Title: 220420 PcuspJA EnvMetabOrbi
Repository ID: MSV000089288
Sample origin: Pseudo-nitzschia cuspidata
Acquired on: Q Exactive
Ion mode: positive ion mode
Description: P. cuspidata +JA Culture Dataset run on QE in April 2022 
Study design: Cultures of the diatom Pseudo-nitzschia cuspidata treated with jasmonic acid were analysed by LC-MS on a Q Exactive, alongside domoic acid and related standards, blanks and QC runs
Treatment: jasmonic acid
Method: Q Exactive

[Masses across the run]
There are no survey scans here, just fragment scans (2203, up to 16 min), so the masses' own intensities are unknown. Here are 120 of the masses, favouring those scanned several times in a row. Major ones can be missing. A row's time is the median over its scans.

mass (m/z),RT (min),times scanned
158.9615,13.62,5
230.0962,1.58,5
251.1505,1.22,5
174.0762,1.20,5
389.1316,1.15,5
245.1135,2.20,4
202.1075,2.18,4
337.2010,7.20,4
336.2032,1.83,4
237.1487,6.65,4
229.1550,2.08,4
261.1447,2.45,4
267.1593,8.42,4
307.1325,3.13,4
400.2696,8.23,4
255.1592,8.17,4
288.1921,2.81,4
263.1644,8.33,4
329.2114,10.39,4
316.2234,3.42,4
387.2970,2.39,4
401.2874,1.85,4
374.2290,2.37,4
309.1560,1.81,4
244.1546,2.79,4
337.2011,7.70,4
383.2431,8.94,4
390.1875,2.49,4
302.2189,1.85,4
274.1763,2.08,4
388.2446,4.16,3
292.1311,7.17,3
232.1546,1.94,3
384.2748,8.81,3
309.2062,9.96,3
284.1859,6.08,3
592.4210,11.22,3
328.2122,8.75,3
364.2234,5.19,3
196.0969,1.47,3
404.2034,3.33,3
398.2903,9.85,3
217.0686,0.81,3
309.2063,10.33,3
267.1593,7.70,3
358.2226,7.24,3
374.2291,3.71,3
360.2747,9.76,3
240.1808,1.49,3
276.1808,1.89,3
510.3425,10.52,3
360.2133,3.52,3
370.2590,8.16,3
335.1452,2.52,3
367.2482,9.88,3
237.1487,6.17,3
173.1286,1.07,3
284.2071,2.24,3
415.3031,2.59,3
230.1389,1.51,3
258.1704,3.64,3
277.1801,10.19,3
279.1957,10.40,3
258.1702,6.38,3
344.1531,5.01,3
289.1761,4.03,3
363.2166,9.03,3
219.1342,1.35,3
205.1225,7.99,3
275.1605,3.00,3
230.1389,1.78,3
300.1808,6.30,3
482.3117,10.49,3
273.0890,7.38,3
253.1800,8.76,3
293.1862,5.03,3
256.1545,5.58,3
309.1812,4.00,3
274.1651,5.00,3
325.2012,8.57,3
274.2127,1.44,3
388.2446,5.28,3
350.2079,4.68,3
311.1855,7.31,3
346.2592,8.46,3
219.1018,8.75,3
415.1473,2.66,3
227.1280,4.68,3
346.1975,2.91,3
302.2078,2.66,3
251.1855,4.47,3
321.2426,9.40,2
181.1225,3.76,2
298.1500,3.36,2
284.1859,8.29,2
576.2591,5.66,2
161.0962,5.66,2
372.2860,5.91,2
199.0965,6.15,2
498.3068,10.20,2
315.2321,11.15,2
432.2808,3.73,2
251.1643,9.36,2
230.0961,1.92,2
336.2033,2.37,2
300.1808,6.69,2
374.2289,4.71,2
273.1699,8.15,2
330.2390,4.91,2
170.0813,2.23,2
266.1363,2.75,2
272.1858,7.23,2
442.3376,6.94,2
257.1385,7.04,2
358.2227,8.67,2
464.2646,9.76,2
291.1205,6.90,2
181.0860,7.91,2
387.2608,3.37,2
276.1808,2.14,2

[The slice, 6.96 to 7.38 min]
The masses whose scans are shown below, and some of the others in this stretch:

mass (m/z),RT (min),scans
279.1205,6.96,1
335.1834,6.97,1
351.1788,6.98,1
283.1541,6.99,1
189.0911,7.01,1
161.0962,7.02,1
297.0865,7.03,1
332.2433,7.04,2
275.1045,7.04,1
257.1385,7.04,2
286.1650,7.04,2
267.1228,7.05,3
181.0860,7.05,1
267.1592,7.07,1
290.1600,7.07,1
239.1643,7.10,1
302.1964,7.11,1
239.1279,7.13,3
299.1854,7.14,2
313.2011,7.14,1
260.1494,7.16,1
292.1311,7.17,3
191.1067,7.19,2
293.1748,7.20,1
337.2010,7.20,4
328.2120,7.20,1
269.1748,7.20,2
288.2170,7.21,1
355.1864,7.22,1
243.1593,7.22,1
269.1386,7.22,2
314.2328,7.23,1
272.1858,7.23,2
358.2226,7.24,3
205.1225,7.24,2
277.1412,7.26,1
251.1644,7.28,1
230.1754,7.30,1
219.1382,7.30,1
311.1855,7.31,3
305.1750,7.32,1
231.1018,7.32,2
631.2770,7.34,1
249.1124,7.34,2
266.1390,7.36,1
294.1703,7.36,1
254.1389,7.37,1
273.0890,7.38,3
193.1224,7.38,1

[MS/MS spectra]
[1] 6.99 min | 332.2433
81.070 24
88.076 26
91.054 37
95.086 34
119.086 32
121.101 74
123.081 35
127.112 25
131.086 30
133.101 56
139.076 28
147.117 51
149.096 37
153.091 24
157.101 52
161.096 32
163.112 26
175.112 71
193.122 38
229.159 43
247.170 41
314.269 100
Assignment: Tentative composition C17H34NO5+. This ion alone may not settle the call.
Assigned peaks:
- m/z 81.070 C6H9+
- m/z 88.076 C4H10NO+
- m/z 91.054 C7H7+
- m/z 95.086 C7H11+
- m/z 119.086 C9H11+
- m/z 127.112 C8H15O+
- m/z 131.086 C10H11+
- m/z 139.076 C8H11O2+
- m/z 147.117 C11H15+
- m/z 149.096 C10H13O+
- m/z 153.091 C9H13O2+
- m/z 157.101 C12H13+
- m/z 161.096 C11H13O+
- m/z 163.112 C11H15O+
- m/z 175.112 C12H15O+
- m/z 229.159 C16H21O+
- m/z 247.170 C16H23O2+

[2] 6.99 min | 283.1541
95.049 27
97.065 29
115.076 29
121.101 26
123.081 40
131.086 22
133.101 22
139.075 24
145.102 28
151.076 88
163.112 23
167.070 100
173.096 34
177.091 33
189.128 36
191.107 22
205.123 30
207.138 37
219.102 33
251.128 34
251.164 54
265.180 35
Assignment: C15H23O5+; most likely C15H22O5 as [M+H]+. No structure assigned.
Assigned peaks:
- m/z 95.049 C6H7O+
- m/z 97.065 C6H9O+
- m/z 115.076 C6H11O2+
- m/z 131.086 C10H11+
- m/z 139.075 C8H11O2+
- m/z 145.102 C11H13+
- m/z 151.076 C9H11O2+
- m/z 163.112 C11H15O+
- m/z 167.070 C9H11O3+
- m/z 173.096 C12H13O+
- m/z 177.091 C11H13O2+
- m/z 189.128 C13H17O+ (C2H6O4 lost)
- m/z 191.107 C12H15O2+ (C3H8O3 lost)
- m/z 205.123 C13H17O2+ (C2H6O3 lost)
- m/z 207.138 C13H19O2+ (C2H4O3 lost)
- m/z 219.102 C13H15O3+
- m/z 251.128 C14H19O4+ (CH4O lost)

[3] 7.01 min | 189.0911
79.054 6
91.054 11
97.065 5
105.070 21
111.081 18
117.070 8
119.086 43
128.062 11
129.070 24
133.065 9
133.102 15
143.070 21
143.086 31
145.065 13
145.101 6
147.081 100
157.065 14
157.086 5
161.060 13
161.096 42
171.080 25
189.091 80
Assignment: Ion formula C12H13O2+; adduct and structure open.
Assigned peaks:
- m/z 79.054 C6H7+
- m/z 91.054 C7H7+ (C5H6O2 lost)
- m/z 97.065 C6H9O+ (C6H4O lost)
- m/z 105.070 C8H9+ (C4H4O2 lost)
- m/z 117.070 C9H9+ (C3H4O2 lost)
- m/z 119.086 C9H11+ (C3H2O2 lost)
- m/z 128.062 C10H8+•
- m/z 129.070 C10H9+ (C2H4O2 lost)
- m/z 133.065 C9H9O+ (C3H4O lost)
- m/z 143.086 C11H11+ (CH2O2 lost)
- m/z 145.065 C10H9O+ (C2H4O lost)
- m/z 145.101 C11H13+ (CO2 lost)
- m/z 147.081 C10H11O+ (C2H2O lost)
- m/z 157.065 C11H9O+ (CH4O lost)
- m/z 161.060 C10H9O2+ (C2H4 lost)
- m/z 161.096 C11H13O+ (CO lost)
- m/z 171.080 C12H11O+ (H2O lost)
- m/z 189.091 C12H13O2+ precursor

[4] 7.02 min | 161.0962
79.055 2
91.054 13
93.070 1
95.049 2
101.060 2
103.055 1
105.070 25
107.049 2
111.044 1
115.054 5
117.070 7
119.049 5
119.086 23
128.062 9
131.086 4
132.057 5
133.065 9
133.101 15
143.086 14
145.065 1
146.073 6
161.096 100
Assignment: Ion formula C11H13O+; adduct and structure open.
Assigned peaks:
- m/z 79.055 C6H7+ (C5H6O lost)
- m/z 91.054 C7H7+ (C4H6O lost)
- m/z 93.070 C7H9+ (C4H4O lost)
- m/z 95.049 C6H7O+ (C5H6 lost)
- m/z 103.055 C8H7+ (C3H6O lost)
- m/z 105.070 C8H9+ (C3H4O lost)
- m/z 107.049 C7H7O+ (C4H6 lost)
- m/z 115.054 C9H7+ (C2H6O lost)
- m/z 117.070 C9H9+ (C2H4O lost)
- m/z 119.049 C8H7O+ (C3H6 lost)
- m/z 119.086 C9H11+ (C2H2O lost)
- m/z 128.062 C10H8+•
- m/z 131.086 C10H11+ (CH2O lost)
- m/z 132.057 C9H8O+•
- m/z 133.065 C9H9O+ (C2H4 lost)
- m/z 143.086 C11H11+ (H2O lost)
- m/z 145.065 C10H9O+ (CH4 lost)
- m/z 146.073 C10H10O+•
- m/z 161.096 C11H13O+ precursor

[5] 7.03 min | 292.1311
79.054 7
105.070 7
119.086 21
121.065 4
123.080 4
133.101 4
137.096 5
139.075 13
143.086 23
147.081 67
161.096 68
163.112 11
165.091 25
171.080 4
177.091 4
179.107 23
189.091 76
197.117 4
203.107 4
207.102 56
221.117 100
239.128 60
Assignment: Ranked ion formulas (unconfirmed): C12H23NO5P+, score 0.67; C17H19NNaO2+, score 0.08. The first would be C12H22NO5P as [M+H]+. Under C12H23NO5P+: fragment formulas: 189.091 C12H13O2+, 179.107 C11H15O2+, 177.091 C11H13O2+, 165.091 C10H13O2+, 163.112 C11H15O+, 161.096 C11H13O+, 147.081 C10H11O+, 143.086 C11H11+, 139.075 C8H11O2+, 137.096 C9H13O+, 121.065 C8H9O+, 119.086 C9H11+, 105.070 C8H9+, 79.054 C6H7+.

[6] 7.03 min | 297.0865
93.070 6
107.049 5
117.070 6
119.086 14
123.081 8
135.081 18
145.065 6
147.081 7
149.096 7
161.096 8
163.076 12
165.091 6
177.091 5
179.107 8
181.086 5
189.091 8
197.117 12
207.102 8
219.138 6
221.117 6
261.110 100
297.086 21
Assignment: Ion C13H17ClF3O2+; neutral C13H16ClF3O2, RDBE 4; structure open.
Assigned peaks:
- m/z 93.070 C7H9+
- m/z 107.049 C7H7O+
- m/z 117.070 C9H9+
- m/z 119.086 C9H11+
- m/z 135.081 C9H11O+
- m/z 147.081 C10H11O+
- m/z 149.096 C10H13O+
- m/z 161.096 C11H13O+
- m/z 165.091 C10H13O2+
- m/z 179.107 C11H15O2+
- m/z 261.110 C13H16F3O2+ (HCl lost)
- m/z 297.086 C13H17ClF3O2+ precursor

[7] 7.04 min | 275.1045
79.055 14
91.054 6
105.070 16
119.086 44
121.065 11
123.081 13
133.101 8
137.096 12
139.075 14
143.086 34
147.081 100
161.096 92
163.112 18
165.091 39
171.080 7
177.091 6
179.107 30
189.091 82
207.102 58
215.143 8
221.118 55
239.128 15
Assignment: Tentative composition C13H20ClO4+.
Assigned peaks:
- m/z 79.055 C6H7+
- m/z 91.054 C7H7+
- m/z 105.070 C8H9+
- m/z 119.086 C9H11+
- m/z 121.065 C8H9O+
- m/z 137.096 C9H13O+
- m/z 139.075 C8H11O2+
- m/z 143.086 C11H11+
- m/z 147.081 C10H11O+
- m/z 161.096 C11H13O+
- m/z 163.112 C11H15O+
- m/z 165.091 C10H13O2+
- m/z 171.080 C12H11O+
- m/z 177.091 C11H13O2+
- m/z 179.107 C11H15O2+ (C2H5ClO2 lost)
- m/z 189.091 C12H13O2+
- m/z 207.102 C12H15O3+
- m/z 221.118 C13H17O3+
- m/z 239.128 C13H19O4+ (HCl lost)

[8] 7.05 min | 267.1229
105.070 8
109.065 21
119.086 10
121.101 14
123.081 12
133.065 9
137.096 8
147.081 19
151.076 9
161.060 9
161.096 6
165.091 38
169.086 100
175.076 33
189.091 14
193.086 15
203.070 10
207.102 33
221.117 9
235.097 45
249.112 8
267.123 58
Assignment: Ion formula C14H19O5+; adduct and structure open.
Assigned peaks:
- m/z 105.070 C8H9+
- m/z 109.065 C7H9O+
- m/z 119.086 C9H11+
- m/z 133.065 C9H9O+
- m/z 137.096 C9H13O+
- m/z 147.081 C10H11O+
- m/z 151.076 C9H11O2+
- m/z 161.060 C10H9O2+
- m/z 161.096 C11H13O+
- m/z 165.091 C10H13O2+
- m/z 169.086 C9H13O3+ (C5H6O2 lost)
- m/z 175.076 C11H11O2+ (C3H8O3 lost)
- m/z 189.091 C12H13O2+ (C2H6O3 lost)
- m/z 193.086 C11H13O3+ (C3H6O2 lost)
- m/z 203.070 C12H11O3+
- m/z 207.102 C12H15O3+ (C2H4O2 lost)
- m/z 221.117 C13H17O3+ (CH2O2 lost)
- m/z 235.097 C13H15O4+ (CH4O lost)
- m/z 249.112 C14H17O4+ (H2O lost)
- m/z 267.123 C14H19O5+ precursor

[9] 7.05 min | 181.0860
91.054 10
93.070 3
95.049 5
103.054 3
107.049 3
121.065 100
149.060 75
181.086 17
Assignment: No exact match. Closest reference: 2,6-Dimethoxy-4-methylphenol, COc1cc(C)cc(OC)c1O ([M+H]+ 169.0859), shifted by +12.0000 (+C). That gives C10H12O3 ([M+H]+).
Assigned peaks:
- m/z 91.054 C7H7+ (C3H6O3 lost)
- m/z 93.070 C7H9+ (C3H4O3 lost)
- m/z 95.049 C6H7O+ (C4H6O2 lost)
- m/z 103.054 C8H7+ (C2H6O3 lost)
- m/z 107.049 C7H7O+ (C3H6O2 lost)
- m/z 121.065 C8H9O+ (C2H4O2 lost)
- m/z 149.060 C9H9O2+ (CH4O lost)
- m/z 181.086 C10H13O3+ precursor

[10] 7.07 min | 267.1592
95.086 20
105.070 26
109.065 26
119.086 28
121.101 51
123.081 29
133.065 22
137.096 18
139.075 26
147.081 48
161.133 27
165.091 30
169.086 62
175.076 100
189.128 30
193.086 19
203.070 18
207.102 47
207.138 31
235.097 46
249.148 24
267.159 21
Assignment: Ion formula C15H23O4+; adduct and structure open.
Assigned peaks:
- m/z 95.086 C7H11+
- m/z 105.070 C8H9+
- m/z 109.065 C7H9O+
- m/z 119.086 C9H11+
- m/z 133.065 C9H9O+
- m/z 137.096 C9H13O+
- m/z 139.075 C8H11O2+
- m/z 147.081 C10H11O+
- m/z 161.133 C12H17+
- m/z 165.091 C10H13O2+
- m/z 169.086 C9H13O3+ (C6H10O lost)
- m/z 189.128 C13H17O+ (C2H6O3 lost)
- m/z 193.086 C11H13O3+ (C4H10O lost)
- m/z 207.102 C12H15O3+ (C3H8O lost)
- m/z 207.138 C13H19O2+ (C2H4O2 lost)
- m/z 249.148 C15H21O3+ (H2O lost)
- m/z 267.159 C15H23O4+ precursor

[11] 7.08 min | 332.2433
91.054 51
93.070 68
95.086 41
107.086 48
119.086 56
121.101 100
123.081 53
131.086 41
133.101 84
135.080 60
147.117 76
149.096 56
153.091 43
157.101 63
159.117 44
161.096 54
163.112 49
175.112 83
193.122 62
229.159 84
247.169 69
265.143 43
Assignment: Tentative composition C17H34NO5+. This ion alone may not settle the call.
Assigned peaks:
- m/z 91.054 C7H7+
- m/z 93.070 C7H9+
- m/z 95.086 C7H11+
- m/z 107.086 C8H11+
- m/z 119.086 C9H11+
- m/z 131.086 C10H11+
- m/z 135.080 C9H11O+
- m/z 147.117 C11H15+
- m/z 149.096 C10H13O+
- m/z 153.091 C9H13O2+
- m/z 157.101 C12H13+
- m/z 159.117 C12H15+
- m/z 161.096 C11H13O+
- m/z 163.112 C11H15O+
- m/z 175.112 C12H15O+
- m/z 229.159 C16H21O+
- m/z 247.169 C16H23O2+

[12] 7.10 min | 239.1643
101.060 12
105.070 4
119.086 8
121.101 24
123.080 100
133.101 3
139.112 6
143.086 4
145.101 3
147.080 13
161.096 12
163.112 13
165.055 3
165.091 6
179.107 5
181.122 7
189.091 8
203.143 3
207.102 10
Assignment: Ion formula C14H23O3+; adduct and structure open.
Assigned peaks:
- m/z 101.060 C5H9O2+
- m/z 119.086 C9H11+
- m/z 139.112 C9H15O+
- m/z 161.096 C11H13O+
- m/z 163.112 C11H15O+ (C3H8O2 lost)
- m/z 165.091 C10H13O2+ (C4H10O lost)
- m/z 179.107 C11H15O2+ (C3H8O lost)
- m/z 181.122 C11H17O2+ (C3H6O lost)

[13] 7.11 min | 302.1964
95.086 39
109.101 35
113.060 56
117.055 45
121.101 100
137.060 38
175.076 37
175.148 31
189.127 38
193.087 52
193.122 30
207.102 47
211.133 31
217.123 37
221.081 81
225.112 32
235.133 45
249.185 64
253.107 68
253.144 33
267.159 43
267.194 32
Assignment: Tentative composition C15H28NO5+.
Assigned peaks:
- m/z 95.086 C7H11+
- m/z 109.101 C8H13+
- m/z 113.060 C6H9O2+
- m/z 117.055 C5H9O3+
- m/z 137.060 C8H9O2+
- m/z 175.148 C13H19+
- m/z 189.127 C13H17O+
- m/z 193.122 C12H17O2+
- m/z 207.102 C12H15O3+
- m/z 211.133 C12H19O3+ (C3H9NO2 lost)
- m/z 217.123 C14H17O2+
- m/z 225.112 C12H17O4+
- m/z 235.133 C14H19O3+
- m/z 253.144 C14H21O4+
- m/z 267.159 C15H23O4+ (H2O + NH3 lost)
Possible structures for C15H24O5 [M+NH4]+ (probability):
- Dihydroartemisinin, CC1CCC2C(C)C(O)OC3OC4(C)CCC1C32OO4, p=6%
- CC1CCC2C(C)C(=O)OC3OC(C)(O)CCC1C32O, p=4%
- other, p=90%

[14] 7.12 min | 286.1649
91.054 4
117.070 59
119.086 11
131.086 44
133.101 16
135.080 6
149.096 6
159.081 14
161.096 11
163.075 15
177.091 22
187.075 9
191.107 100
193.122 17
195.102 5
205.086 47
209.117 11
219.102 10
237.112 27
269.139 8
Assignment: Ion formula C14H24NO5+; adduct and structure open.
Assigned peaks:
- m/z 117.070 C9H9+
- m/z 119.086 C9H11+
- m/z 131.086 C10H11+
- m/z 135.080 C9H11O+
- m/z 149.096 C10H13O+
- m/z 159.081 C11H11O+
- m/z 161.096 C11H13O+
- m/z 177.091 C11H13O2+
- m/z 187.075 C12H11O2+
- m/z 191.107 C12H15O2+
- m/z 193.122 C12H17O2+ (C2H7NO3 lost)
- m/z 195.102 C11H15O3+ (C3H9NO2 lost)
- m/z 205.086 C12H13O3+
- m/z 209.117 C12H17O3+ (C2H7NO2 lost)
- m/z 219.102 C13H15O3+
- m/z 237.112 C13H17O4+
- m/z 269.139 C14H21O5+ (NH3 lost)

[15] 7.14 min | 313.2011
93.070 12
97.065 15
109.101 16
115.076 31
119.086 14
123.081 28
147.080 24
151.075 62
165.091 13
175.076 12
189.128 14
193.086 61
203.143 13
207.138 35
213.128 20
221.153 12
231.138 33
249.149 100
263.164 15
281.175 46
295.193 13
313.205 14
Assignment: C17H29O5+; most likely C17H28O5 as [M+H]+. No structure assigned.
Assigned peaks:
- m/z 93.070 C7H9+
- m/z 97.065 C6H9O+
- m/z 109.101 C8H13+
- m/z 115.076 C6H11O2+
- m/z 119.086 C9H11+
- m/z 147.080 C10H11O+
- m/z 151.075 C9H11O2+
- m/z 165.091 C10H13O2+
- m/z 203.143 C14H19O+
- m/z 207.138 C13H19O2+
- m/z 213.128 C15H17O+
- m/z 221.153 C14H21O2+ (C3H8O3 lost)
- m/z 231.138 C15H19O2+
- m/z 249.149 C15H21O3+
- m/z 263.164 C16H23O3+
- m/z 281.175 C16H25O4+ (CH4O lost)
Possible structures for C17H28O5 [M+H]+ (probability):
- Arteether, CCOC1OC2OC3(C)CCC4C(C)CCC(C1C)C24OO3, p=11%
- methyl 9-(2-methoxy-3,4-dimethyl-5-oxofuran-2-yl)nonanoate, COC(=O)CCCCCCCCC1(OC)OC(=O)C(C)=C1C, p=10%
- other, p=79%

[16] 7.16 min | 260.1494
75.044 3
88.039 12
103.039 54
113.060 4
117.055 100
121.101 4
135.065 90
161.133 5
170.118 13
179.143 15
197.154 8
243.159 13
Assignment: C12H22NO5+; most likely C12H21NO5 as [M+H]+. No structure assigned. Class: Carboxylic acids and derivatives.
Assigned peaks:
- m/z 88.039 C3H6NO2+
- m/z 103.039 C4H7O3+
- m/z 113.060 C6H9O2+
- m/z 117.055 C5H9O3+
- m/z 135.065 C5H11O4+
- m/z 170.118 C9H16NO2+ (C3H6O3 lost)

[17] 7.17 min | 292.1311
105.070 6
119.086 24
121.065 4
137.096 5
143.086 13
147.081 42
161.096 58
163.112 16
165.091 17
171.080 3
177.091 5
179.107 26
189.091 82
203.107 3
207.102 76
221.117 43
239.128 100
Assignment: Small ions: 165.091 C10H13O2+, 163.112 C11H15O+, 143.086 C11H11+, 137.096 C9H13O+, 119.086 C9H11+, 105.070 C8H9+. Ranked ion formulas (unconfirmed): C12H23NO5P+, score 0.41.

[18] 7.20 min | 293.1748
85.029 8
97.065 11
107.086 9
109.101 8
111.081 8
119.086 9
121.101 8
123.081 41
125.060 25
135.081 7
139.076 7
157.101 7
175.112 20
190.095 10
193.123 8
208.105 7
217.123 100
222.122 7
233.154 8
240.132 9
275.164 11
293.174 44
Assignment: Ion formula C17H25O4+; adduct and structure open. This scan alone may not settle the call.
Assigned peaks:
- m/z 85.029 C4H5O2+
- m/z 97.065 C6H9O+
- m/z 107.086 C8H11+
- m/z 109.101 C8H13+
- m/z 111.081 C7H11O+
- m/z 119.086 C9H11+
- m/z 125.060 C7H9O2+
- m/z 135.081 C9H11O+
- m/z 139.076 C8H11O2+
- m/z 157.101 C12H13+
- m/z 175.112 C12H15O+
- m/z 193.123 C12H17O2+
- m/z 217.123 C14H17O2+ (C3H8O2 lost)
- m/z 233.154 C15H21O2+ (C2H4O2 lost)
- m/z 275.164 C17H23O3+ (H2O lost)
- m/z 293.174 C17H25O4+ precursor

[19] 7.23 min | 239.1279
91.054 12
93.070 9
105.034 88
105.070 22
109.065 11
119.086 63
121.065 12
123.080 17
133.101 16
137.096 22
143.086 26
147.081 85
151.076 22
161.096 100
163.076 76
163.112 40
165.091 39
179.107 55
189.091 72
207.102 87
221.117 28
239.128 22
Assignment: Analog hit: Methyl jasmonate | CCC=CCC1C(=O)CCC1CC(=O)OC | [M+H]+ | delta +13.9793 | +O -H2. That gives C13H18O4 ([M+H]+). The formula is firmer than the structure.
Assigned peaks:
- m/z 91.054 C7H7+
- m/z 93.070 C7H9+
- m/z 105.034 C7H5O+
- m/z 105.070 C8H9+
- m/z 109.065 C7H9O+
- m/z 119.086 C9H11+
- m/z 121.065 C8H9O+
- m/z 137.096 C9H13O+
- m/z 147.081 C10H11O+ (C3H8O3 lost)
- m/z 151.076 C9H11O2+ (C4H8O2 lost)
- m/z 161.096 C11H13O+ (C2H6O3 lost)
- m/z 163.076 C10H11O2+ (C3H8O2 lost)
- m/z 163.112 C11H15O+ (C2H4O3 lost)
- m/z 165.091 C10H13O2+ (C3H6O2 lost)
- m/z 179.107 C11H15O2+ (C2H4O2 lost)
- m/z 189.091 C12H13O2+
- m/z 207.102 C12H15O3+ (CH4O lost)
- m/z 221.117 C13H17O3+ (H2O lost)
- m/z 239.128 C13H19O4+ precursor

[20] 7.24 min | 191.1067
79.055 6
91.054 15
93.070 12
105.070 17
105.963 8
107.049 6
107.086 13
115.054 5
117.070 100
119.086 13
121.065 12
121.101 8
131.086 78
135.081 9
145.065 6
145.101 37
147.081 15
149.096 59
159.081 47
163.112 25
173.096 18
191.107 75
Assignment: Ion formula C12H15O2+; adduct and structure open. Possibly formed in the source.
Assigned peaks:
- m/z 79.055 C6H7+
- m/z 91.054 C7H7+
- m/z 93.070 C7H9+ (C5H6O2 lost)
- m/z 105.070 C8H9+ (C4H6O2 lost)
- m/z 107.049 C7H7O+ (C5H8O lost)
- m/z 107.086 C8H11+ (C4H4O2 lost)
- m/z 115.054 C9H7+ (C3H8O2 lost)
- m/z 117.070 C9H9+ (C3H6O2 lost)
- m/z 119.086 C9H11+ (C3H4O2 lost)
- m/z 121.065 C8H9O+ (C4H6O lost)
- m/z 131.086 C10H11+ (C2H4O2 lost)
- m/z 135.081 C9H11O+ (C3H4O lost)
- m/z 145.065 C10H9O+ (C2H6O lost)
- m/z 145.101 C11H13+ (CH2O2 lost)
- m/z 147.081 C10H11O+ (C2H4O lost)
- m/z 149.096 C10H13O+ (C2H2O lost)
- m/z 159.081 C11H11O+ (CH4O lost)
- m/z 163.112 C11H15O+ (CO lost)
- m/z 173.096 C12H13O+ (H2O lost)
- m/z 191.107 C12H15O2+ precursor

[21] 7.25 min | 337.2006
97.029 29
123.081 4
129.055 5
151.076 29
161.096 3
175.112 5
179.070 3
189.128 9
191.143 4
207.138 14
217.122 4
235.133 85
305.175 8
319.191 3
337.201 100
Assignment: C19H29O5+; most likely C19H28O5 as [M+H]+. No structure assigned.
Assigned peaks:
- m/z 97.029 C5H5O2+
- m/z 129.055 C6H9O3+
- m/z 151.076 C9H11O2+
- m/z 175.112 C12H15O+
- m/z 189.128 C13H17O+
- m/z 191.143 C13H19O+
- m/z 207.138 C13H19O2+
- m/z 217.122 C14H17O2+
- m/z 235.133 C14H19O3+
- m/z 305.175 C18H25O4+ (CH4O lost)
- m/z 337.201 C19H29O5+ precursor

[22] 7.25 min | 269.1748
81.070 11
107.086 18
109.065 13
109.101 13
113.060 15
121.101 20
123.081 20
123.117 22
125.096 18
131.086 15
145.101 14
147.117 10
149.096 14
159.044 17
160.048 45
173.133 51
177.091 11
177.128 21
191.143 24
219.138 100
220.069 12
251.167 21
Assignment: Ion formula C15H25O4+; adduct and structure open.
Assigned peaks:
- m/z 81.070 C6H9+
- m/z 107.086 C8H11+
- m/z 109.065 C7H9O+
- m/z 109.101 C8H13+
- m/z 113.060 C6H9O2+
- m/z 123.117 C9H15+
- m/z 125.096 C8H13O+
- m/z 131.086 C10H11+
- m/z 145.101 C11H13+
- m/z 147.117 C11H15+
- m/z 149.096 C10H13O+
- m/z 173.133 C13H17+
- m/z 177.128 C12H17O+ (C3H8O3 lost)
- m/z 191.143 C13H19O+ (C2H6O3 lost)
- m/z 219.138 C14H19O2+

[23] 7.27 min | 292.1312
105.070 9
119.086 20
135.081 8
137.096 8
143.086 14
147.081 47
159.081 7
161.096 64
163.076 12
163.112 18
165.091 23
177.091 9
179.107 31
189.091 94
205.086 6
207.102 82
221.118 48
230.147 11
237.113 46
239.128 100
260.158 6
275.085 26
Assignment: Ranked ion formulas (unconfirmed): C12H23NO5P+, score 0.52. The first would be C12H22NO5P as [M+H]+. Under C12H23NO5P+: assigned ions: 189.091 C12H13O2+, 179.107 C11H15O2+, 177.091 C11H13O2+, 165.091 C10H13O2+, 163.112 C11H15O+, 163.076 C10H11O2+, 161.096 C11H13O+, 159.081 C11H11O+, 147.081 C10H11O+, 143.086 C11H11+, 137.096 C9H13O+, 135.081 C9H11O+, 119.086 C9H11+, 105.070 C8H9+.

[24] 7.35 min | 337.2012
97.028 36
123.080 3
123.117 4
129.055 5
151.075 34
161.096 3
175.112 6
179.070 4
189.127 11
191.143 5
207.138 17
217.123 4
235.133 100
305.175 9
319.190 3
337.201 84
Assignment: Ion formula C19H29O5+; adduct and structure open.
Assigned peaks:
- m/z 97.028 C5H5O2+
- m/z 123.117 C9H15+
- m/z 129.055 C6H9O3+
- m/z 151.075 C9H11O2+
- m/z 175.112 C12H15O+
- m/z 189.127 C13H17O+
- m/z 191.143 C13H19O+
- m/z 207.138 C13H19O2+
- m/z 217.123 C14H17O2+
- m/z 235.133 C14H19O3+
- m/z 305.175 C18H25O4+ (CH4O lost)
- m/z 337.201 C19H29O5+ precursor

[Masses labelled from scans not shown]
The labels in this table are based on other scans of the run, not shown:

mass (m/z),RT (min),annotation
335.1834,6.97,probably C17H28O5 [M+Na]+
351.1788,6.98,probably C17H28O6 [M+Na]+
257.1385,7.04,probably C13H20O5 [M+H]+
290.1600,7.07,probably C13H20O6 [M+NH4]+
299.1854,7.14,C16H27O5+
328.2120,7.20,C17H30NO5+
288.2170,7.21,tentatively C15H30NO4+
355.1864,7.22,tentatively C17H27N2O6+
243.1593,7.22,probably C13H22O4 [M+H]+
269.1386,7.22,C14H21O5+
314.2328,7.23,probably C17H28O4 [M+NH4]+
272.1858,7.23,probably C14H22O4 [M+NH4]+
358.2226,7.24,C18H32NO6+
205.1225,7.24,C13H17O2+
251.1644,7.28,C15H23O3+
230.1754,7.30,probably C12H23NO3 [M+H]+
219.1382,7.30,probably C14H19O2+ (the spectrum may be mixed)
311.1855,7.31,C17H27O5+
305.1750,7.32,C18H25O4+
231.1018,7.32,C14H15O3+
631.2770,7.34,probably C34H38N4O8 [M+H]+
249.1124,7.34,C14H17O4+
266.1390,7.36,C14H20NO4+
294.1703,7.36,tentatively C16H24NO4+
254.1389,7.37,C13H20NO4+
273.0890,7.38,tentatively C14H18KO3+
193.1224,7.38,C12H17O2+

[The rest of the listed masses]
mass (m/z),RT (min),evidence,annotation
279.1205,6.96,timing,probably [M+Na]+ of the molecule that gives 257.1385 (C13H20O5)
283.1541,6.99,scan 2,probably C15H22O5 [M+H]+
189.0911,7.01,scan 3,C12H13O2+
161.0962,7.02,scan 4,C11H13O+
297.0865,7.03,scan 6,C13H17ClF3O2+
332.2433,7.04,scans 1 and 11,tentatively C17H34NO5+
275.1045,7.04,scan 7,tentatively C13H20ClO4+
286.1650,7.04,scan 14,C14H24NO5+
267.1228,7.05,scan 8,C14H19O5+
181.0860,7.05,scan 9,probably C10H12O3 [M+H]+
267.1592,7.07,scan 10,C15H23O4+
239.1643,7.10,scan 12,C14H23O3+
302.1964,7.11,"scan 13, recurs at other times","tentatively C15H28NO5+ (perhaps background, or a peak's tail)"
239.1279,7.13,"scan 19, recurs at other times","probably C13H18O4 [M+H]+ (perhaps background, or a peak's tail)"
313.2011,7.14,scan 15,probably C17H28O5 [M+H]+
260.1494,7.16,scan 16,probably C12H21NO5 [M+H]+
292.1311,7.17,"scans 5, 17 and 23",unlabelled
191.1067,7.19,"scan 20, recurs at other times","probably C12H15O2+ (perhaps background, or a peak's tail)"
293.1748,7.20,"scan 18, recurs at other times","probably C17H25O4+ (perhaps background, or a peak's tail)"
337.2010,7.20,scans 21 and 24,probably C19H28O5 [M+H]+
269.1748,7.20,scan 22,C15H25O4+
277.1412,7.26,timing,probably [M+Na]+ of the molecule that gives 272.1858 (C14H22O4)

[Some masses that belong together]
- At 7.04 min, 2 masses probably come from one molecule, C13H20O5: 257.1385 [M+H]+ and 279.1205 [M+Na]+.
- At 7.23 min, 2 masses probably come from one molecule, C14H22O4: 272.1858 [M+NH4]+ and 277.1412 [M+Na]+.